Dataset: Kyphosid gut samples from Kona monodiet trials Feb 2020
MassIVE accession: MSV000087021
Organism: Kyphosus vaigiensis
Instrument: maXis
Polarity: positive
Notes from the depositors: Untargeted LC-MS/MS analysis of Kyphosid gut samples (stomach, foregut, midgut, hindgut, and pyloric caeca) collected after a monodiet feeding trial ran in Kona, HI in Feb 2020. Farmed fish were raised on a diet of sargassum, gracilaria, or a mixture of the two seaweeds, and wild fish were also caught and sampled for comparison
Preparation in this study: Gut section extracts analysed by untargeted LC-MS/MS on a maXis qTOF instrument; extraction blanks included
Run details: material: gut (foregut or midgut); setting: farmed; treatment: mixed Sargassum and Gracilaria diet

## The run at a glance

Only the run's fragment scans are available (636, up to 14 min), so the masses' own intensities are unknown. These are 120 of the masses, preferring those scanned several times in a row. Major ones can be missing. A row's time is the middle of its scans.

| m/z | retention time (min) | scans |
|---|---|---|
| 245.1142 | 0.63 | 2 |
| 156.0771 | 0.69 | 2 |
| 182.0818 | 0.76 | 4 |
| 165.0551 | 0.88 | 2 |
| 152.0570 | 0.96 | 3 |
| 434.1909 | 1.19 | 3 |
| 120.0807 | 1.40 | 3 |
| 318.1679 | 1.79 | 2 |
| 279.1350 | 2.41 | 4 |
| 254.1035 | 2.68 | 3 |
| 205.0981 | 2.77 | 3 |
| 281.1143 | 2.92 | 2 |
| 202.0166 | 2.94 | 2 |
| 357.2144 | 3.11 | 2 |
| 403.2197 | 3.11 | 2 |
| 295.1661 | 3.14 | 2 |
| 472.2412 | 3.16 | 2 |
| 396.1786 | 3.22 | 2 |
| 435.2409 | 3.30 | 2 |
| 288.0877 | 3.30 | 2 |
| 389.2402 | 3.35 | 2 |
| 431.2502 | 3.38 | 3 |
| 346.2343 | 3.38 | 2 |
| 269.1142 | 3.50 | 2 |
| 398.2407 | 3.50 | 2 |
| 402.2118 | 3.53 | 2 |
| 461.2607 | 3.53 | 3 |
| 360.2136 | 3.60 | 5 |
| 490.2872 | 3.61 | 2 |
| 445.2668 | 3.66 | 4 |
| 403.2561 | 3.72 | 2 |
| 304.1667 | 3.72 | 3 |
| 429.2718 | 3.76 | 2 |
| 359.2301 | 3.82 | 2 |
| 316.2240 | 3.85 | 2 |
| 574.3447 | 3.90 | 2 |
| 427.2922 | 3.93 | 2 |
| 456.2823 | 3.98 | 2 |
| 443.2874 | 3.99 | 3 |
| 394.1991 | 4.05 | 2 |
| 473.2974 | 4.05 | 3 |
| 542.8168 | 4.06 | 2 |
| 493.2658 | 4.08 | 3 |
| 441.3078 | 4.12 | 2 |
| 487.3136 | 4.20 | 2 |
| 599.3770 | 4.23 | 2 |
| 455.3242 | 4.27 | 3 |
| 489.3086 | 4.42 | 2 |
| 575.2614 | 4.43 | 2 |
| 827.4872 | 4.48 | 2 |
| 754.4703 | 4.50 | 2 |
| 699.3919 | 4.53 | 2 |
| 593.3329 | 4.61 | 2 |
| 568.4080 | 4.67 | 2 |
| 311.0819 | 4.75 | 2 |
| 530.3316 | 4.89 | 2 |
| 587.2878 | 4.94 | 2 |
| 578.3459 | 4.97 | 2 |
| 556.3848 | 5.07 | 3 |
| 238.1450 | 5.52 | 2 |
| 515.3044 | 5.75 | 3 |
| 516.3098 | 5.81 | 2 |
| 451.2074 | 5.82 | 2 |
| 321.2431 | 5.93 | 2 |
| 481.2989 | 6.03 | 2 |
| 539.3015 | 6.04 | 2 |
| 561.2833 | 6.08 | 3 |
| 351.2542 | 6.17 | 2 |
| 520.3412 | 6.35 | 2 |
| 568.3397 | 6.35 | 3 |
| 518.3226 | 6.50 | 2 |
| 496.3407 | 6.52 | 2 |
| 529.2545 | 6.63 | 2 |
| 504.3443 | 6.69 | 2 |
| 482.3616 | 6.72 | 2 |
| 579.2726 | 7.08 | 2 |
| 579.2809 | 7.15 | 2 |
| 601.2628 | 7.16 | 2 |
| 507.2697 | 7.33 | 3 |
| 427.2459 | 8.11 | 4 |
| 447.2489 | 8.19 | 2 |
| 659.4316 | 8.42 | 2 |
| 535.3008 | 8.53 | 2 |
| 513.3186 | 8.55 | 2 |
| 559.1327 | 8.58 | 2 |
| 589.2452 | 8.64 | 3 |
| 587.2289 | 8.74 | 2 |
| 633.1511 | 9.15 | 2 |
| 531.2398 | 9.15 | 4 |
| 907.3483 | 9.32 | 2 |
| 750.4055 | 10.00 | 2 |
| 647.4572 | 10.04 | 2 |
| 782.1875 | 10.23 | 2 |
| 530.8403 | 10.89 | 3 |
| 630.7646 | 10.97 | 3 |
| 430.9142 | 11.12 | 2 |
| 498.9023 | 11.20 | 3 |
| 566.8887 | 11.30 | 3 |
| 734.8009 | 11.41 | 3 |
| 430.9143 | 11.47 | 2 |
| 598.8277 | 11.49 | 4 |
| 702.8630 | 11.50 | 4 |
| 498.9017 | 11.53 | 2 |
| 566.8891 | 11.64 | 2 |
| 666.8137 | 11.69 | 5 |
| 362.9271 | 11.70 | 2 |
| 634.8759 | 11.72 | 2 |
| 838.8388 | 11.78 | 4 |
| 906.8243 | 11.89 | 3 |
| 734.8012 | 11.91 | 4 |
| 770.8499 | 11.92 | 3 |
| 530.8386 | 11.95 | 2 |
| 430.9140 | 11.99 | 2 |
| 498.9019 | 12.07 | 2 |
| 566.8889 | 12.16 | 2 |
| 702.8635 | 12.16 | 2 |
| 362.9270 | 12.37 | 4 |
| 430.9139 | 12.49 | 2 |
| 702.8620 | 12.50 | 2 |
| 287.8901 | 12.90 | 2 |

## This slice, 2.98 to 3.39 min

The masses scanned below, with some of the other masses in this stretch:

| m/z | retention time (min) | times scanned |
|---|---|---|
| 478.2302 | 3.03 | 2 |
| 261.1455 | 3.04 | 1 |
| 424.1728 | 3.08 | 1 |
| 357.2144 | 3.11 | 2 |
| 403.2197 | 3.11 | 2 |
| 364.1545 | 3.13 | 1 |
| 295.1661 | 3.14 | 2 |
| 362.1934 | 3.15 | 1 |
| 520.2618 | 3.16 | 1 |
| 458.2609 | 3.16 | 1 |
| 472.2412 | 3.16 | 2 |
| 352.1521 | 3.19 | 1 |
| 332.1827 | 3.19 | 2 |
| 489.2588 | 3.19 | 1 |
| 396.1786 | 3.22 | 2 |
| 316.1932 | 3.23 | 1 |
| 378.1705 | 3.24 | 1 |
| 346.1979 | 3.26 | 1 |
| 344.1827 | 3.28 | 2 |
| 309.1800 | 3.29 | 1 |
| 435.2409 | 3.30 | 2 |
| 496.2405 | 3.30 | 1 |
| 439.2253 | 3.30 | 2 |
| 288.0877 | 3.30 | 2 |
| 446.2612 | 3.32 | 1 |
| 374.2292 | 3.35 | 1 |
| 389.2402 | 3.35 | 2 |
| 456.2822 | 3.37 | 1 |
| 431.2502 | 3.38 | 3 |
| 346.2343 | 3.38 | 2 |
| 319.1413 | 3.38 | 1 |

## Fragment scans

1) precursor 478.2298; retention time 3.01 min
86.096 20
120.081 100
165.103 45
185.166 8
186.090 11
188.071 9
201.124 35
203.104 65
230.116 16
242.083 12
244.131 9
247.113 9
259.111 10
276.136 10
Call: C22H32N5O7+; most likely C22H31N5O7 as [M+H]+. No structure assigned.
Candidates for C22H31N5O7 [M+H]+, with the chance of each: NC(=O)CCC(NC(=O)C(N)Cc1ccccc1)C(=O)N1CCCC1C(=O)NC(CO)C(=O)O (in silico) 22% | not listed 78%
Fragment ions: 259.111 = C19H15O+ | 247.113 = C18H15O+ | 242.083 = C17H10N2+• | 203.104 = C11H13N3O+• | 201.124 = C9H17N2O3+ | 188.071 = C11H10NO2+ | 186.090 = C10H10N4+• | 165.103 = C9H13N2O+ | 120.081 = C8H10N+ | 86.096 = C5H12N+

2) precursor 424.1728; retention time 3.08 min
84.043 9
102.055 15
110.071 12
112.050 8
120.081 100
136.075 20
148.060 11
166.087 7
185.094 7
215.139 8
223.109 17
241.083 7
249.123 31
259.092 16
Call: [M+H]+ of C19H25N3O8; a weak lead is Phe-Glu-Glu, NC(Cc1ccccc1)C(=O)NC(CCC(=O)O)C(=O)NC(CCC(=O)O)C(=O)O or something close to it.
Candidates for C19H25N3O8 [M+H]+, with the chance of each: Phe-Glu-Glu, NC(Cc1ccccc1)C(=O)NC(CCC(=O)O)C(=O)NC(CCC(=O)O)C(=O)O 39% | Glu-Phe-Glu, NC(CCC(=O)O)C(=O)NC(Cc1ccccc1)C(=O)NC(CCC(=O)O)C(=O)O 9% | not listed 52%
Fragment ions: 259.092 = C10H15N2O6+ | 249.123 = C13H17N2O3+ | 223.109 = C14H13N3+• | 215.139 = C10H19N2O3+ | 148.060 = C5H10NO4+ | 136.075 = C8H10NO+ | 120.081 = C8H10N+ | 112.050 = C4H6N3O+ | 110.071 = C5H8N3+ | 102.055 = C4H8NO2+

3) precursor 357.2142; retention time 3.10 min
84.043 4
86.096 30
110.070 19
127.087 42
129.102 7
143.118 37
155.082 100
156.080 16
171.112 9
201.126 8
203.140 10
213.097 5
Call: C16H29N4O5+; most likely C16H28N4O5 as [M+H]+. No structure assigned.
Candidates for C16H28N4O5 [M+H]+, with the chance of each: CC(C)CC(NC(=O)CNC(=O)C1CCCN1)C(=O)NC(C)C(=O)O (in silico) 9% | CCC(C)C(NC(=O)CNC(=O)C1CCCN1)C(=O)NC(C)C(=O)O (in silico) 8% | not listed 83%
Fragment ions: 213.097 = C8H13N4O3+ | 171.112 = C8H15N2O2+ | 156.080 = C11H10N+ | 155.082 = C7H11N2O2+ | 143.118 = C7H15N2O+ | 129.102 = C6H13N2O+ | 127.087 = C6H11N2O+ | 86.096 = C5H12N+ | 84.043 = C4H6NO+

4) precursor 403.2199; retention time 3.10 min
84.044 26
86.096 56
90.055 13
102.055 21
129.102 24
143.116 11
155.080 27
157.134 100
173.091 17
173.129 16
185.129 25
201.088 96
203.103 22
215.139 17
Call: C17H31N4O7+; most likely C17H30N4O7 as [M+H]+. No structure assigned. Class: Polypeptides.
Candidates for C17H30N4O7 [M+H]+, with the chance of each: CC(C)CC(NC(=O)C(C)N)C(=O)NC(CCC(=O)O)C(=O)NC(C)C(=O)O (in silico) 6% | CC(C)CC(NC(=O)C(C)N)C(=O)NC(C)C(=O)NC(CCC(=O)O)C(=O)O 4% | CCC(C)C(NC(=O)C(C)N)C(=O)NC(CCC(=O)O)C(=O)NC(C)C(=O)O (in silico) 4% | not listed 86%
Fragment ions: 215.139 = C10H19N2O3+ | 203.103 = C8H15N2O4+ | 201.088 = C8H13N2O4+ | 185.129 = C9H17N2O2+ | 173.129 = C8H17N2O2+ | 173.091 = C7H13N2O3+ | 157.134 = C8H17N2O+ | 155.080 = C7H11N2O2+ | 129.102 = C6H13N2O+ | 102.055 = C4H8NO2+ | 90.055 = C3H8NO2+ | 86.096 = C5H12N+ | 84.044 = C4H6NO+

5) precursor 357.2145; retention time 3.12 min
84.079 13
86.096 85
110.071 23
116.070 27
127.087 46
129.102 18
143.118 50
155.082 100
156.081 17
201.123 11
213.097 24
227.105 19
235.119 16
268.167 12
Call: C16H29N4O5+; most likely C16H28N4O5 as [M+H]+. No structure assigned.
Candidates for C16H28N4O5 [M+H]+, with the chance of each: CC(C)CC(NC(=O)CNC(=O)C1CCCN1)C(=O)NC(C)C(=O)O (in silico) 9% | CCC(C)C(NC(=O)CNC(=O)C1CCCN1)C(=O)NC(C)C(=O)O (in silico) 8% | not listed 83%
Fragment ions: 235.119 = C13H17NO3+• | 227.105 = C13H13N3O+• | 213.097 = C8H13N4O3+ | 201.123 = C9H17N2O3+ | 156.081 = C11H10N+ | 155.082 = C7H11N2O2+ | 143.118 = C7H15N2O+ | 129.102 = C6H13N2O+ | 127.087 = C6H11N2O+ | 116.070 = C5H10NO2+ | 110.071 = C5H8N3+ | 86.096 = C5H12N+

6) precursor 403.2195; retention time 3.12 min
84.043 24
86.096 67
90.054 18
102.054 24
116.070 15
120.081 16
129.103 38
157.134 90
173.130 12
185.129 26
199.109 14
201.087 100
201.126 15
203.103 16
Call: C17H31N4O7+; most likely C17H30N4O7 as [M+H]+. No structure assigned.
Candidates for C17H30N4O7 [M+H]+, with the chance of each: CC(C)CC(NC(=O)C(C)N)C(=O)NC(CCC(=O)O)C(=O)NC(C)C(=O)O (in silico) 6% | CC(C)CC(NC(=O)C(C)N)C(=O)NC(C)C(=O)NC(CCC(=O)O)C(=O)O 4% | CCC(C)C(NC(=O)C(C)N)C(=O)NC(CCC(=O)O)C(=O)NC(C)C(=O)O (in silico) 4% | not listed 86%
Fragment ions: 203.103 = C8H15N2O4+ | 201.126 = C12H15N3+• | 201.087 = C8H13N2O4+ | 199.109 = C12H13N3+• | 185.129 = C9H17N2O2+ | 157.134 = C8H17N2O+ | 129.103 = C6H13N2O+ | 120.081 = C8H10N+ | 116.070 = C5H10NO2+ | 102.054 = C4H8NO2+ | 90.054 = C3H8NO2+ | 86.096 = C5H12N+

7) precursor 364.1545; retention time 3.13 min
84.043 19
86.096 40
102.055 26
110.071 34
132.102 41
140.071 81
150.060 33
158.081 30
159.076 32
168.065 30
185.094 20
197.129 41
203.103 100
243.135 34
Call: C14H26N3O6S+; most likely C14H25N3O6S as [M+H]+. No structure assigned.
Candidates for C14H25N3O6S [M+H]+, with the chance of each: Glu-Ile-Cys, CCC(C)C(NC(=O)C(N)CCC(=O)O)C(=O)NC(CS)C(=O)O 6% | Glu-Leu-Cys, CC(C)CC(NC(=O)C(N)CCC(=O)O)C(=O)NC(CS)C(=O)O 4% | not listed 90%
Fragment ions: 243.135 = C11H19N2O4+ | 203.103 = C8H15N2O4+ | 197.129 = C10H17N2O2+ | 185.094 = C11H11N3+• | 168.065 = C8H10NO3+ | 159.076 = C6H11N2O3+ | 158.081 = C7H12NO3+ | 140.071 = C7H10NO2+ | 132.102 = C6H14NO2+ | 110.071 = C5H8N3+ | 102.055 = C4H8NO2+ | 86.096 = C5H12N+

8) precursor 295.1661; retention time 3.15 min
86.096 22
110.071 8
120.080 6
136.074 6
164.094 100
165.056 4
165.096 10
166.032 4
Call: Likely H-Leu-Tyr-OH, CC(C)CC(N)C(=O)NC(Cc1ccc(O)cc1)C(=O)O or a close isomer (C15H22N2O4, [M+H]+).
Candidates for C15H22N2O4 [M+H]+, with the chance of each: H-Leu-Tyr-OH, CC(C)CC(N)C(=O)NC(Cc1ccc(O)cc1)C(=O)O 15% | Ile-Tyr, CCC(C)C(N)C(=O)NC(Cc1ccc(O)cc1)C(=O)O 8% | 2-(6-aminohexanoylamino)-3-(4-hydroxyphenyl)propanoic acid, NCCCCCC(=O)NC(Cc1ccc(O)cc1)C(=O)O 4% | not listed 73%
Fragment ions: 164.094 = C9H12N2O+• | 120.080 = C8H10N+ | 86.096 = C5H12N+

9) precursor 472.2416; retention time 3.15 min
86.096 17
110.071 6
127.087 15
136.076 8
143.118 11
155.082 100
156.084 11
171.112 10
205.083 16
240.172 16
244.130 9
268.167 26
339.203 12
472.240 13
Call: C20H34N5O8+; most likely C20H33N5O8 as [M+H]+. No structure assigned.
Fragment ions: 472.240 = C20H34N5O8+ (precursor) | 339.203 = C16H27N4O4+ | 244.130 = C10H18N3O4+ | 205.083 = C7H13N2O5+ | 171.112 = C8H15N2O2+ | 155.082 = C7H11N2O2+ | 143.118 = C7H15N2O+ | 136.076 = C8H10NO+ | 127.087 = C6H11N2O+ | 110.071 = C5H8N3+ | 86.096 = C5H12N+

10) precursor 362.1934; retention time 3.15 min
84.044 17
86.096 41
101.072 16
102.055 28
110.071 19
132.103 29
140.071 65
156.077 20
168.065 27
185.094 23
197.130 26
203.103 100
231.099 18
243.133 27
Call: C15H28N3O7+; most likely C15H27N3O7 as [M+H]+. No structure assigned.
Candidates for C15H27N3O7 [M+H]+, with the chance of each: Thr-Glu-Leu, CC(C)CC(NC(=O)C(CCC(=O)O)NC(=O)C(N)C(C)O)C(=O)O 16% | Thr-Glu-Ile, CCC(C)C(NC(=O)C(CCC(=O)O)NC(=O)C(N)C(C)O)C(=O)O 14% | not listed 70%
Fragment ions: 243.133 = C11H19N2O4+ | 231.099 = C12H13N3O2+• | 203.103 = C8H15N2O4+ | 185.094 = C11H11N3+• | 168.065 = C8H10NO3+ | 156.077 = C6H10N3O2+ | 140.071 = C7H10NO2+ | 132.103 = C6H14NO2+ | 110.071 = C5H8N3+ | 102.055 = C4H8NO2+ | 86.096 = C5H12N+ | 84.044 = C4H6NO+

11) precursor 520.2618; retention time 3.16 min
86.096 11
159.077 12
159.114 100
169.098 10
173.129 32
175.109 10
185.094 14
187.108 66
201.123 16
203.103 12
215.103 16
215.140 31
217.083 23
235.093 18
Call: Best ion formula, uncertain: C21H38N5O10+. This ion alone may not settle the call.
Fragment ions: 235.093 = C8H15N2O6+ | 217.083 = C11H11N3O2+• | 215.140 = C10H19N2O3+ | 215.103 = C9H15N2O4+ | 203.103 = C8H15N2O4+ | 201.123 = C9H17N2O3+ | 187.108 = C8H15N2O3+ | 185.094 = C11H11N3+• | 173.129 = C8H17N2O2+ | 169.098 = C8H13N2O2+ | 159.114 = C7H15N2O2+ | 159.077 = C6H11N2O3+ | 86.096 = C5H12N+

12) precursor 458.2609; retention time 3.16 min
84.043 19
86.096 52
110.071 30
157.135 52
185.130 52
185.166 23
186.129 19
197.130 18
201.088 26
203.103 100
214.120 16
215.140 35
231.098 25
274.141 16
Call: C20H36N5O7+; most likely C20H35N5O7 as [M+H]+. No structure assigned. Class: Polypeptides.
Candidates for C20H35N5O7 [M+H]+, with the chance of each: CC(C)CC(NC(=O)C(C)N)C(=O)NC(C)C(=O)N1CCCC1C(=O)NC(CO)C(=O)O (in silico) 12% | CCC(C)C(NC(=O)C(C)N)C(=O)NC(C)C(=O)N1CCCC1C(=O)NC(CO)C(=O)O (in silico) 4% | not listed 84%
Fragment ions: 231.098 = C9H15N2O5+ | 215.140 = C10H19N2O3+ | 203.103 = C8H15N2O4+ | 201.088 = C11H11N3O+• | 110.071 = C5H8N3+ | 86.096 = C5H12N+

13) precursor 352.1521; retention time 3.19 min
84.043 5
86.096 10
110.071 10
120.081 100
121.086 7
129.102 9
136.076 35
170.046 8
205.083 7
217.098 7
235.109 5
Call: [M+H]+ of C16H21N3O6; a weak lead is Phe-Asp-Ala, CC(NC(=O)C(CC(=O)O)NC(=O)C(N)Cc1ccccc1)C(=O)O or something close to it.
Fragment ions: 235.109 = C12H15N2O3+ | 217.098 = C12H13N2O2+ | 136.076 = C8H10NO+ | 129.102 = C6H13N2O+ | 120.081 = C8H10N+ | 110.071 = C5H8N3+ | 86.096 = C5H12N+

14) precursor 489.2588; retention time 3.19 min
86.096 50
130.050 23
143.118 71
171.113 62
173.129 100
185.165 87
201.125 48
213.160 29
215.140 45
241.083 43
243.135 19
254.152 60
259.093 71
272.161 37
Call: Fragments with one fitting formula: 130.050 C5H8NO3+, 86.096 C5H12N+.

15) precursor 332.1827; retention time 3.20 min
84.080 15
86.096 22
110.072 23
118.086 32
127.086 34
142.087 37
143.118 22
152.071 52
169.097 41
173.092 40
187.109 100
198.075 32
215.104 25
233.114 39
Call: C14H26N3O6+; most likely C14H25N3O6 as [M+H]+. No structure assigned.
Candidates for C14H25N3O6 [M+H]+, with the chance of each: Asp-Val-Val, CC(C)C(NC(=O)C(NC(=O)C(N)CC(=O)O)C(C)C)C(=O)O 11% | not listed 89%
Fragment ions: 233.114 = C12H15N3O2+• | 198.075 = C9H12NO4+ | 187.109 = C8H15N2O3+ | 173.092 = C7H13N2O3+ | 169.097 = C8H13N2O2+ | 152.071 = C8H10NO2+ | 143.118 = C7H15N2O+ | 142.087 = C7H12NO2+ | 127.086 = C6H11N2O+ | 118.086 = C5H12NO2+ | 110.072 = C5H8N3+ | 86.096 = C5H12N+ | 84.080 = C5H10N+

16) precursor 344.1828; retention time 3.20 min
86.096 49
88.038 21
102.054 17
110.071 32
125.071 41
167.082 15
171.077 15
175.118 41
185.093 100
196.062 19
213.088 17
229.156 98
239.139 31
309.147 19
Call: C15H26N3O6+; most likely C15H25N3O6 as [M+H]+. No structure assigned.
Candidates for C15H25N3O6 [M+H]+, with the chance of each: Asp-Pro-Ile, CCC(C)C(NC(=O)C1CCCN1C(=O)C(N)CC(=O)O)C(=O)O 17% | Asp-Pro-Leu, CC(C)CC(NC(=O)C1CCCN1C(=O)C(N)CC(=O)O)C(=O)O 11% | not listed 72%
Fragment ions: 239.139 = C12H19N2O3+ | 229.156 = C14H19N3+• | 213.088 = C9H13N2O4+ | 196.062 = C12H8N2O+• | 185.093 = C8H13N2O3+ | 171.077 = C7H11N2O3+ | 167.082 = C8H11N2O2+ | 125.071 = C6H9N2O+ | 110.071 = C5H8N3+ | 102.054 = C4H8NO2+ | 88.038 = C3H6NO2+ | 86.096 = C5H12N+

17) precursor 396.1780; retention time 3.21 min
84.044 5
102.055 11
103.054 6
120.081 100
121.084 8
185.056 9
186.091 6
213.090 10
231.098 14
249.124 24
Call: [M+H]+ of C18H25N3O7; a weak lead is Phe-Glu-Thr, CC(O)C(NC(=O)C(CCC(=O)O)NC(=O)C(N)Cc1ccccc1)C(=O)O or something close to it.
Candidates for C18H25N3O7 [M+H]+, with the chance of each: Phe-Glu-Thr, CC(O)C(NC(=O)C(CCC(=O)O)NC(=O)C(N)Cc1ccccc1)C(=O)O 40% | Glu-Phe-Thr, CC(O)C(NC(=O)C(Cc1ccccc1)NC(=O)C(N)CCC(=O)O)C(=O)O 20% | not listed 40%
Fragment ions: 249.124 = C13H17N2O3+ | 231.098 = C9H15N2O5+ | 213.090 = C14H13O2+ | 186.091 = C12H12NO+ | 185.056 = C7H9N2O4+ | 120.081 = C8H10N+ | 103.054 = C8H7+ | 102.055 = C4H8NO2+ | 84.044 = C4H6NO+

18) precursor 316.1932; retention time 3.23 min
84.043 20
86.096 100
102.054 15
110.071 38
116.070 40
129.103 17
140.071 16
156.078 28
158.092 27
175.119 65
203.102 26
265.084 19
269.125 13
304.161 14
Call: Fragments with one fitting formula: 140.071 C7H10NO2+, 116.070 C5H10NO2+, 110.071 C5H8N3+, 102.054 C4H8NO2+, 86.096 C5H12N+, 84.043 C4H6NO+.

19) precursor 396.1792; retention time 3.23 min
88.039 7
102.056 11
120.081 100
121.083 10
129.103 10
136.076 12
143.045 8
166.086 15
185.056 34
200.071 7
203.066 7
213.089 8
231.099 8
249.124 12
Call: C18H26N3O7+; most likely C18H25N3O7 as [M+H]+. No structure assigned.
Candidates for C18H25N3O7 [M+H]+, with the chance of each: Phe-Glu-Thr, CC(O)C(NC(=O)C(CCC(=O)O)NC(=O)C(N)Cc1ccccc1)C(=O)O 6% | Glu-Phe-Thr, CC(O)C(NC(=O)C(Cc1ccccc1)NC(=O)C(N)CCC(=O)O)C(=O)O 5% | not listed 89%
Fragment ions: 249.124 = C13H17N2O3+ | 203.066 = C7H11N2O5+ | 200.071 = C12H10NO2+ | 185.056 = C7H9N2O4+ | 166.086 = C9H12NO2+ | 143.045 = C5H7N2O3+ | 136.076 = C8H10NO+ | 129.103 = C6H13N2O+ | 120.081 = C8H10N+ | 102.056 = C4H8NO2+ | 88.039 = C3H6NO2+

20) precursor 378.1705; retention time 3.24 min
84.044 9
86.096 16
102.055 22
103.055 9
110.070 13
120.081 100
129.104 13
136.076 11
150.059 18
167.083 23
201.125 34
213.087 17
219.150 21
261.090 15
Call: [M+H]+ of C15H27N3O6S; a weak lead is Val-Glu-Met, CSCCC(NC(=O)C(CCC(=O)O)NC(=O)C(N)C(C)C)C(=O)O or something close to it. This scan alone may not settle the call.
Candidates for C15H27N3O6S [M+H]+, with the chance of each: Val-Glu-Met, CSCCC(NC(=O)C(CCC(=O)O)NC(=O)C(N)C(C)C)C(=O)O 36% | Glu-Val-Met, CSCCC(NC(=O)C(NC(=O)C(N)CCC(=O)O)C(C)C)C(=O)O 3% | not listed 61%
Fragment ions: 261.090 = C10H17N2O4S+ | 219.150 = C13H19N2O+ | 213.087 = C9H13N2O4+ | 201.125 = C12H15N3+• | 150.059 = C5H12NO2S+ | 136.076 = C8H10NO+ | 120.081 = C8H10N+ | 110.070 = C5H8N3+ | 102.055 = C4H8NO2+ | 86.096 = C5H12N+ | 84.044 = C4H6NO+

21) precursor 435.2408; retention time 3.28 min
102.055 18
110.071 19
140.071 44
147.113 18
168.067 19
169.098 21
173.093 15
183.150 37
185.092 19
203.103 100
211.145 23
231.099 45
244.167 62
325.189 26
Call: Reads as magnesium adduct ion (MgC15H38N3O8Na+).

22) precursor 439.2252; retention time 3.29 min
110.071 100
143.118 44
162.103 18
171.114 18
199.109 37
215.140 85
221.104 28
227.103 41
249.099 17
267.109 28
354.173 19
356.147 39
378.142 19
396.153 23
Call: Fragments with one fitting formula: 143.118 C7H15N2O+, 110.071 C5H8N3+.

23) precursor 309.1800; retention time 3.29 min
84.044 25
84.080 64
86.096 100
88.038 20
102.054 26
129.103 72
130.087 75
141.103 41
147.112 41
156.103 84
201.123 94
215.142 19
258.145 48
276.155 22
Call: Formula candidates: C16H25N2O4+, score 0.10. Fragments with one fitting formula: 156.103 C8H14NO2+, 147.112 C6H15N2O2+, 130.087 C6H12NO2+, 129.103 C6H13N2O+, 86.096 C5H12N+, 84.080 C5H10N+, 84.044 C4H6NO+.

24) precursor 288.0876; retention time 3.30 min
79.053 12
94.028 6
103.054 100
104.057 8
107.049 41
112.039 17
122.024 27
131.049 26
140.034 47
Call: C15H14NO5+; most likely C15H13NO5 as [M+H]+. No structure assigned.
Candidates for C15H13NO5 [M+H]+, with the chance of each: O=C(OC(Cc1ccccc1)C(=O)O)c1cccnc1O (in silico) 17% | O=C(O)c1ccc(=O)n(C(Cc2ccccc2)C(=O)O)c1 10% | not listed 73%
Fragment ions: 140.034 = C6H6NO3+ | 131.049 = C9H7O+ | 122.024 = C6H4NO2+ | 112.039 = C5H6NO2+ | 107.049 = C7H7O+ | 103.054 = C8H7+

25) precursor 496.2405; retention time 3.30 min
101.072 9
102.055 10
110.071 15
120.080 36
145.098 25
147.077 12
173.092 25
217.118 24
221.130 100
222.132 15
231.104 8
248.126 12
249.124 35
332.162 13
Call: Fragments with one fitting formula: 173.092 C7H13N2O3+, 120.080 C8H10N+, 102.055 C4H8NO2+.

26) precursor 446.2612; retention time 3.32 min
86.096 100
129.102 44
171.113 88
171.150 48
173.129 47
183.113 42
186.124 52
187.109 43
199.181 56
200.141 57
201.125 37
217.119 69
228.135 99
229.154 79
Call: C19H36N5O7+; most likely C19H35N5O7 as [M+H]+. No structure assigned. This scan alone may not settle the call.
Candidates for C19H35N5O7 [M+H]+, with the chance of each: CC(C)CC(NC(=O)C(NC(=O)C(N)CC(N)=O)C(C)C)C(=O)NC(C(=O)O)C(C)O (in silico) 7% | CCC(C)C(NC(=O)C(NC(=O)C(N)CC(N)=O)C(C)C)C(=O)NC(C(=O)O)C(C)O (in silico) 4% | not listed 89%
Fragment ions: 229.154 = C11H21N2O3+ | 228.135 = C10H18N3O3+ | 201.125 = C12H15N3+• | 199.181 = C11H23N2O+ | 186.124 = C8H16N3O2+ | 183.113 = C9H15N2O2+ | 173.129 = C8H17N2O2+ | 171.150 = C9H19N2O+ | 171.113 = C8H15N2O2+ | 129.102 = C6H13N2O+ | 86.096 = C5H12N+

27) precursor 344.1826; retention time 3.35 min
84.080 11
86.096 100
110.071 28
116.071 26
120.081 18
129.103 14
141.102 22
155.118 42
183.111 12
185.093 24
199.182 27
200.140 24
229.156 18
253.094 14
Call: C15H26N3O6+; most likely C15H25N3O6 as [M+H]+. No structure assigned. This scan alone may not settle the call.
Candidates for C15H25N3O6 [M+H]+, with the chance of each: Asp-Pro-Ile, CCC(C)C(NC(=O)C1CCCN1C(=O)C(N)CC(=O)O)C(=O)O 15% | Asp-Pro-Leu, CC(C)CC(NC(=O)C1CCCN1C(=O)C(N)CC(=O)O)C(=O)O 11% | not listed 74%
Fragment ions: 253.094 = C12H15NO5+• | 229.156 = C14H19N3+• | 200.140 = C9H18N3O2+ | 185.093 = C8H13N2O3+ | 155.118 = C8H15N2O+ | 141.102 = C7H13N2O+ | 129.103 = C6H13N2O+ | 120.081 = C8H10N+ | 116.071 = C5H10NO2+ | 110.071 = C5H8N3+ | 86.096 = C5H12N+ | 84.080 = C5H10N+

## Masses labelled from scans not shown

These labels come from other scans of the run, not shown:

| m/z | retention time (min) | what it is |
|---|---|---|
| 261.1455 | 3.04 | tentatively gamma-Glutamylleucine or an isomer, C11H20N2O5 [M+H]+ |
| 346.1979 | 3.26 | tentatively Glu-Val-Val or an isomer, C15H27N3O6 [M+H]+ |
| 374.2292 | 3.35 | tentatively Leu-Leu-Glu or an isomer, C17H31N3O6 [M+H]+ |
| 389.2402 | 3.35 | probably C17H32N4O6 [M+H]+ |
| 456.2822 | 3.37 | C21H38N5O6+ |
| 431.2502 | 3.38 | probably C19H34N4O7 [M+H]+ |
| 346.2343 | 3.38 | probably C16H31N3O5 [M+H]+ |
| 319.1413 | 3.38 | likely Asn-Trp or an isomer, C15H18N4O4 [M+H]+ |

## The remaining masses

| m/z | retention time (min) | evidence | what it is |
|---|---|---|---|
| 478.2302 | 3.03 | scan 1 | probably C22H31N5O7 [M+H]+ |
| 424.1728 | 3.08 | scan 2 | tentatively Phe-Glu-Glu or an isomer, C19H25N3O8 [M+H]+ |
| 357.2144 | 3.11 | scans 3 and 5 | probably C16H28N4O5 [M+H]+ |
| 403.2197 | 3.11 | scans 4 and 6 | probably C17H30N4O7 [M+H]+ |
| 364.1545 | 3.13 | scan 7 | probably C14H25N3O6S [M+H]+ |
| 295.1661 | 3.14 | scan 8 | likely H-Leu-Tyr-OH or an isomer, C15H22N2O4 [M+H]+ |
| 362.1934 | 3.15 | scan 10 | probably C15H27N3O7 [M+H]+ |
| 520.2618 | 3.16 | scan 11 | tentatively C21H38N5O10+ |
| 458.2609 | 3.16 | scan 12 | probably C20H35N5O7 [M+H]+ |
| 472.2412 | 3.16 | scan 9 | probably C20H33N5O8 [M+H]+ |
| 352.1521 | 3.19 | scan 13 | tentatively Phe-Asp-Ala or an isomer, C16H21N3O6 [M+H]+ |
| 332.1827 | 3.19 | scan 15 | probably C14H25N3O6 [M+H]+ |
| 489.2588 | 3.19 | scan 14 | unlabelled |
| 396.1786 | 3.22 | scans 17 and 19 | tentatively Phe-Glu-Thr or an isomer, C18H25N3O7 [M+H]+ |
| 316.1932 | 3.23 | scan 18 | unlabelled |
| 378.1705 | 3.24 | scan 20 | tentatively Val-Glu-Met or an isomer, C15H27N3O6S [M+H]+ |
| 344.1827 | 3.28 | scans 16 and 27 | probably C15H25N3O6 [M+H]+ |
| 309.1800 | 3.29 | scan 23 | unlabelled |
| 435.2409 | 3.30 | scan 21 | probably a magnesium adduct ion |
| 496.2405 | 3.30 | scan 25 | unlabelled |
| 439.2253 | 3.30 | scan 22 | unlabelled |
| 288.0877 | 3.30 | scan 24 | probably C15H13NO5 [M+H]+ |
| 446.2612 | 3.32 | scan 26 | probably C19H35N5O7 [M+H]+ |